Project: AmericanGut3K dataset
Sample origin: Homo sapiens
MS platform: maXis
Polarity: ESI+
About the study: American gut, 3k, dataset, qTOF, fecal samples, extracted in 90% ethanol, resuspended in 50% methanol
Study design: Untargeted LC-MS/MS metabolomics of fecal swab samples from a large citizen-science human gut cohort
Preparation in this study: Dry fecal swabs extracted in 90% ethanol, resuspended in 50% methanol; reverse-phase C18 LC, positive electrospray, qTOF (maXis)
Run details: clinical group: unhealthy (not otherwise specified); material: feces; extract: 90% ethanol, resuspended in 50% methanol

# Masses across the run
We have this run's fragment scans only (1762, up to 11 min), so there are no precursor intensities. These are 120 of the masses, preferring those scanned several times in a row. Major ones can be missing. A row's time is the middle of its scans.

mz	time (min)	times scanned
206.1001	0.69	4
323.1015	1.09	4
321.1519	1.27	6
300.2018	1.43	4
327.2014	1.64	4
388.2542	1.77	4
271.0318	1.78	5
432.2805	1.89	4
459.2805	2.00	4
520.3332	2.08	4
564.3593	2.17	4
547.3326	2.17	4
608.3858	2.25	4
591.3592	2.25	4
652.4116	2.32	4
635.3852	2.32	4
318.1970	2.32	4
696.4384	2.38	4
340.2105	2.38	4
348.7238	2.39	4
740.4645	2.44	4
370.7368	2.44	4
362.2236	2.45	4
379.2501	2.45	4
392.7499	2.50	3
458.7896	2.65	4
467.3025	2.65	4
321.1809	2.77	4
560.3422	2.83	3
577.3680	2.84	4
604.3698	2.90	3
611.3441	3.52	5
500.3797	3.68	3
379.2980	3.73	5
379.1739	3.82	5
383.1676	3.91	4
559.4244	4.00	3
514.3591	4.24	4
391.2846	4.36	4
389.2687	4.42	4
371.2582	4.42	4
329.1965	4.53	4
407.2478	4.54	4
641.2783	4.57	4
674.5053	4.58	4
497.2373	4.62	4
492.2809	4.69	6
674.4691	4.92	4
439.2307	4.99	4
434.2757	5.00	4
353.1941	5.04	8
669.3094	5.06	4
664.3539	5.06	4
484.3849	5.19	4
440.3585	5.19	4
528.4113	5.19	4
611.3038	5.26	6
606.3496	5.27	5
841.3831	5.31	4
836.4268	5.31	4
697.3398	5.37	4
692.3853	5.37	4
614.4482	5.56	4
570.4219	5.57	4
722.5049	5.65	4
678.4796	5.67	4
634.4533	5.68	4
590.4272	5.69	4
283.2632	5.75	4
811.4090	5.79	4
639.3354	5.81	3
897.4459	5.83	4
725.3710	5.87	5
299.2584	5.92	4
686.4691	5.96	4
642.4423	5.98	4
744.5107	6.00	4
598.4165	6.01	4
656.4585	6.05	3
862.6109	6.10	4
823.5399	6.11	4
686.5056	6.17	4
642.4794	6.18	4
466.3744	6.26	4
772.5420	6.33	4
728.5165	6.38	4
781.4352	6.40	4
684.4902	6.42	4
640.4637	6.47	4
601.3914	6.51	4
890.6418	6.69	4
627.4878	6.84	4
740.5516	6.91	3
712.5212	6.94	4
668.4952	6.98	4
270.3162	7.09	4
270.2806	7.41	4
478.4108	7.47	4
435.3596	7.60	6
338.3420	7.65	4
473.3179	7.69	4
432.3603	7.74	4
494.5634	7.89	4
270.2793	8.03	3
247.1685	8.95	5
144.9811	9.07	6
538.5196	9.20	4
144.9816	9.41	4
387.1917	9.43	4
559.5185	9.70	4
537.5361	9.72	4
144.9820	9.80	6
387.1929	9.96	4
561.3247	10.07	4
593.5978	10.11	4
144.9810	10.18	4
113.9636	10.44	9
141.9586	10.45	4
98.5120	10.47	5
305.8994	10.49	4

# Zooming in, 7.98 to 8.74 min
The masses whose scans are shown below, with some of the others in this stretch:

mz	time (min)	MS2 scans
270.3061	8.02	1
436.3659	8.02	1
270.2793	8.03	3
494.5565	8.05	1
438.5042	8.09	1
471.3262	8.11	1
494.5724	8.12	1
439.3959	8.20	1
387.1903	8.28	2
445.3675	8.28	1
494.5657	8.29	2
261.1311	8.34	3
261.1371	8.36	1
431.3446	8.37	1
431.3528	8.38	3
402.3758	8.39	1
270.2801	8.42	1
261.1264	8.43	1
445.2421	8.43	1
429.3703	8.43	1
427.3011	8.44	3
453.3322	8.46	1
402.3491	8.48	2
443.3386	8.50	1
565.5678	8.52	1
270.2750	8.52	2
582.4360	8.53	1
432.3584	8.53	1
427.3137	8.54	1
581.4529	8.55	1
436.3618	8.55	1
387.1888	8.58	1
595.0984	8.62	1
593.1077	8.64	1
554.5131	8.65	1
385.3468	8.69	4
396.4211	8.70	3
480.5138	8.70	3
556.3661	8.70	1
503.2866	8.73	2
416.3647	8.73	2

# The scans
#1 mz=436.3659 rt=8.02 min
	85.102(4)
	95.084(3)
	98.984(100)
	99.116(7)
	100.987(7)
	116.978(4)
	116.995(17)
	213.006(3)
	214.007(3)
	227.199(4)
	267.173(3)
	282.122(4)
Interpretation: Ion formula probably C24H52O4P+. What was isolated is the M+1 isotope of that ion.

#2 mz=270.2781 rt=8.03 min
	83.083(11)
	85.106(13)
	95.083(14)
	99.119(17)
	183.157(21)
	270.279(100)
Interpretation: Ion formula probably C17H36NO+.

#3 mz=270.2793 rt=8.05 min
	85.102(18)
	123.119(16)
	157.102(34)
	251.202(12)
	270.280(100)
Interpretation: Ion formula probably C17H36NO+.

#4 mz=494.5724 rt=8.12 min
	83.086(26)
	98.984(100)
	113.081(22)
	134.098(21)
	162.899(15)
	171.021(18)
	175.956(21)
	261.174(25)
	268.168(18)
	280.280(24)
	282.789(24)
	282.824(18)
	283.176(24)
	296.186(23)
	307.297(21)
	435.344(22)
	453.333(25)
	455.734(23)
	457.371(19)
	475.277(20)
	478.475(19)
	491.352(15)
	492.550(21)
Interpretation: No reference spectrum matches. No formula scored well. Low-mass fragments fit 113.081 C4H9N4+, 83.086 C6H11+.

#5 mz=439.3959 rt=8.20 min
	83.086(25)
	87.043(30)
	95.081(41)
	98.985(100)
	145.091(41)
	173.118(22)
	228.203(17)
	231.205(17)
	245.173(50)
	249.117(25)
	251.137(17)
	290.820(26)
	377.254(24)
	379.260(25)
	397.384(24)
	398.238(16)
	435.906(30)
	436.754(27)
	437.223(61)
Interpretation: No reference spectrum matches. No formula scored well. Losses from the precursor: C2H2O to 397.384. Low-mass fragments fit 87.043 C4H7O2+.

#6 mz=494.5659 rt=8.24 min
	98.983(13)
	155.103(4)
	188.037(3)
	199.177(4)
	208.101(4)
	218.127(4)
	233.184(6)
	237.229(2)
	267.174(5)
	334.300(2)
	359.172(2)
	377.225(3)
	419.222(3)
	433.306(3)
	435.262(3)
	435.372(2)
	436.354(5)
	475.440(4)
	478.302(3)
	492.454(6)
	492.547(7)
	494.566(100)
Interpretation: Ion formula probably C34H72N+. A better scan would help confirm this.

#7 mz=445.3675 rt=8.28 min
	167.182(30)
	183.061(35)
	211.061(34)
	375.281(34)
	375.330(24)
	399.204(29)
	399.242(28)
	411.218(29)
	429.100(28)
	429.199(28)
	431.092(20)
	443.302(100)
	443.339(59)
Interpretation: Ion formula probably C29H49O3+. A better scan would help confirm this.

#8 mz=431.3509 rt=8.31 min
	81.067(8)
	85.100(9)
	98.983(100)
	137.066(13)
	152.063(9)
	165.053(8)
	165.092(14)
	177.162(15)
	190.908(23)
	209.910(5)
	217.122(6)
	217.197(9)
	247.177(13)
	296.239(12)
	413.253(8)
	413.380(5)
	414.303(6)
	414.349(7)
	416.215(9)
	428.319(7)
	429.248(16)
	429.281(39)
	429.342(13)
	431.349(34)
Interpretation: Ion formula probably C28H47O3+. A better scan would help confirm this. Some main peaks are unassigned, so the spectrum may be mixed.

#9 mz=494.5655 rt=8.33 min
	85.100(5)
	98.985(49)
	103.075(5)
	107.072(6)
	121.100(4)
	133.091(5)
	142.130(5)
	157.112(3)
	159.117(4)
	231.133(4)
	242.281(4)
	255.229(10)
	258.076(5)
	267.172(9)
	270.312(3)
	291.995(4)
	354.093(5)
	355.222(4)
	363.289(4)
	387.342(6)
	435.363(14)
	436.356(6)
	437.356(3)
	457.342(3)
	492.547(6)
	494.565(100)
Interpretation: Ion formula probably C34H72N+.

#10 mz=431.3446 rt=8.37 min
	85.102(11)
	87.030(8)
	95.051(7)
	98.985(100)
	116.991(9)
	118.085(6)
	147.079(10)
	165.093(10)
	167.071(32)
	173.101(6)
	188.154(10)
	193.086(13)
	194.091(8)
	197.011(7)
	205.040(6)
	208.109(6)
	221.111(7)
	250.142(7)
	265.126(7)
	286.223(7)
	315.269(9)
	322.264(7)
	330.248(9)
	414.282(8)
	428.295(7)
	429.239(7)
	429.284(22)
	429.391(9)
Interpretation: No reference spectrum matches. No formula scored well. Low-mass fragments fit 118.085 C5H12NO2+, 85.102 C6H13+.

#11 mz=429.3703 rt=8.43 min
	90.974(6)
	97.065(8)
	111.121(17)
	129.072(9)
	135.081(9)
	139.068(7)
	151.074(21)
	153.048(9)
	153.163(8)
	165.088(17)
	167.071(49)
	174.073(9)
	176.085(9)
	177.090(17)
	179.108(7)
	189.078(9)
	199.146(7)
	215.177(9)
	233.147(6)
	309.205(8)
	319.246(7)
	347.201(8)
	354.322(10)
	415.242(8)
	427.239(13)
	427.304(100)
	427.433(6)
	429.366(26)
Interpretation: Ion formula C29H49O2+; adduct and structure open. A better scan would help confirm this. Some main peaks are unassigned, so the spectrum may be mixed.

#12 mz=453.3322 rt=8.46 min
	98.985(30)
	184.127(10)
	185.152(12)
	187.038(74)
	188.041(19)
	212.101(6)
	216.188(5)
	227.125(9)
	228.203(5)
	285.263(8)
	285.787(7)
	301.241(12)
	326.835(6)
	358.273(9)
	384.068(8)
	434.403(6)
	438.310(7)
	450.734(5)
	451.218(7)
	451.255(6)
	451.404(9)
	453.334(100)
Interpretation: Ion formula probably C28H46NaO3+. Another ion of the same compound would help confirm this.

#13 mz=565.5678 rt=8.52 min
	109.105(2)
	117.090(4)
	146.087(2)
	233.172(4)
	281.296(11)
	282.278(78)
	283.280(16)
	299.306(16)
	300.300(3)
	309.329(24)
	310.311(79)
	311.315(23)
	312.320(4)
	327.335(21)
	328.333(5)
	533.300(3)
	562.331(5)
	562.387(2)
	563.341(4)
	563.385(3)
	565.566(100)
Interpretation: [M+H]+ of C36H72N2O2; probably N-[2-(hexadecanoylamino)ethyl]octadecanamide, CCCCCCCCCCCCCCCCCC(=O)NCCNC(=O)CCCCCCCCCCCCCCC or a near isomer.
Annotated peaks:
117.090 C6H13O2+
281.296 C18H37N2+
282.278 C18H36NO+
299.306 C18H39N2O+
310.311 C20H40NO+
327.335 C20H43N2O+
565.566 C36H73N2O2+ precursor

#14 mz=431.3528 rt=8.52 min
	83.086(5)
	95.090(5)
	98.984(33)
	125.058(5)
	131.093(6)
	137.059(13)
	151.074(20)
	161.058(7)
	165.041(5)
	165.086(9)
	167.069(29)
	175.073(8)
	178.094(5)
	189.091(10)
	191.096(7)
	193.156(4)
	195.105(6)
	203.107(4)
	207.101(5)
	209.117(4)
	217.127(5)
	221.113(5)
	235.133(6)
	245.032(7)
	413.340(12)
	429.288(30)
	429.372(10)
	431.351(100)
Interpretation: Ion formula probably C28H47O3+.

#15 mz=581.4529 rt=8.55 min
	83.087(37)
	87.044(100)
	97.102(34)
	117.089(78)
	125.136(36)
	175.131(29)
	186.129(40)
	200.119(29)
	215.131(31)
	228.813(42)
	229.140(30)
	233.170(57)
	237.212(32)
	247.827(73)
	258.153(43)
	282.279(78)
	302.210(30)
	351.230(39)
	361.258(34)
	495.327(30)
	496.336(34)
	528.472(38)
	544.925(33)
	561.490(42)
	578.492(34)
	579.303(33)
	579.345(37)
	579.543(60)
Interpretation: Ion formula probably C36H62NaO4+. Another ion of the same compound would help confirm this.

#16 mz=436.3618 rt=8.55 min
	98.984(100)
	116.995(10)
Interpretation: C24H52O4P+; most likely C24H51O4P as [M+H]+. No structure assigned. What was isolated is the M+1 isotope of that ion.

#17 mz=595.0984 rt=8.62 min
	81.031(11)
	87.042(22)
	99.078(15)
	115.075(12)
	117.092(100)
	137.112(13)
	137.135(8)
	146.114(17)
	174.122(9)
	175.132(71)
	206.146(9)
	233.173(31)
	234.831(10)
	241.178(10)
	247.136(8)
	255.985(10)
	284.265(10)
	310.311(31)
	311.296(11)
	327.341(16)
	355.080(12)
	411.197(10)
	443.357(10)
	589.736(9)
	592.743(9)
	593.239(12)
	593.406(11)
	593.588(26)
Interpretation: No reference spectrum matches. No formula scored well. Low-mass fragments fit 115.075 C6H11O2+.

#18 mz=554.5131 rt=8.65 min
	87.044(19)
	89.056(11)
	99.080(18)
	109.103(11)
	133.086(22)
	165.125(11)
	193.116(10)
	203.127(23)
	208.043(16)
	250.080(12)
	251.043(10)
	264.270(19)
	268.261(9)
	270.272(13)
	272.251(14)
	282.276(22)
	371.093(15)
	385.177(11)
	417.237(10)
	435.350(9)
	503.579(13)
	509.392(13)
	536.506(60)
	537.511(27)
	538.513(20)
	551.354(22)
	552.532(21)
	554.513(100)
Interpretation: C34H68NO4+; most likely C34H67NO4 as [M+H]+. No structure assigned.

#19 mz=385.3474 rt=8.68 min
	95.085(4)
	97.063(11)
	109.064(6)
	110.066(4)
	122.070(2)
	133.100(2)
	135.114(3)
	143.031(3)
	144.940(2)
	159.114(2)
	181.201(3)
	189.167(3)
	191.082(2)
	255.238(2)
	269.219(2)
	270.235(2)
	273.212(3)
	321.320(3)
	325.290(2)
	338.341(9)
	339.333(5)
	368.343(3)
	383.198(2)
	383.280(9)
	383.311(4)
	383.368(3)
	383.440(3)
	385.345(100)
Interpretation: Ion formula probably C27H45O+.

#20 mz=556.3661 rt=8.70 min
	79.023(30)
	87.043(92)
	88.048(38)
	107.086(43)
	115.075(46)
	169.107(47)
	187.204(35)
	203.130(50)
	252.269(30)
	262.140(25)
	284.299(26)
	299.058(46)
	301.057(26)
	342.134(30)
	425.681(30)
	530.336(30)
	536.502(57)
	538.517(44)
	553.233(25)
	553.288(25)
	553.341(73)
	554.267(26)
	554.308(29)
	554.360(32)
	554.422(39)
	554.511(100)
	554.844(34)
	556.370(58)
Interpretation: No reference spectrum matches. No formula scored well. Low-mass fragments fit 107.086 C8H11+, 87.043 C4H7O2+.

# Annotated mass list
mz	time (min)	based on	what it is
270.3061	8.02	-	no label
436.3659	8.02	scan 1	perhaps an isotope peak of C24H52O4P+
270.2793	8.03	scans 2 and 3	tentatively C17H36NO+
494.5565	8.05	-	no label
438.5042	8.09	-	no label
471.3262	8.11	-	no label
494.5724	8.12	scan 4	no label
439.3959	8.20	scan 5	no label
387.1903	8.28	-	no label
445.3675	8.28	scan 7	tentatively C29H49O3+
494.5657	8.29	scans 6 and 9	tentatively C34H72N+
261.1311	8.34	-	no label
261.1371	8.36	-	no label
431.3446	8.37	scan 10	no label
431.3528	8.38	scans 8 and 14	tentatively C28H47O3+ (the spectrum may be mixed)
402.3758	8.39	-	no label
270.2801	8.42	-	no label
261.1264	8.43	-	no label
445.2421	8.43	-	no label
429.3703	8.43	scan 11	probably C29H49O2+ (the spectrum may be mixed)
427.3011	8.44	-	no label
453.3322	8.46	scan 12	tentatively C28H46NaO3+
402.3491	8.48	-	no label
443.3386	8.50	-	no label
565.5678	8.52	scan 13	likely N-[2-(hexadecanoylamino)ethyl]octadecanamide or an isomer, C36H72N2O2 [M+H]+, usually a lab contaminant
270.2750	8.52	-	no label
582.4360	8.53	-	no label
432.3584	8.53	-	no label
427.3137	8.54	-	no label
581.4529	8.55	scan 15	tentatively C36H62NaO4+
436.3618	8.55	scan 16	perhaps an isotope peak of C24H52O4P+
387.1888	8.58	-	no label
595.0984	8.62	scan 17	no label
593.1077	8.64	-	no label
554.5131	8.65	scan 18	probably C34H67NO4 [M+H]+
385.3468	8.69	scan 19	tentatively C27H45O+
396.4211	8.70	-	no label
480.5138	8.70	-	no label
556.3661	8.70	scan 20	no label
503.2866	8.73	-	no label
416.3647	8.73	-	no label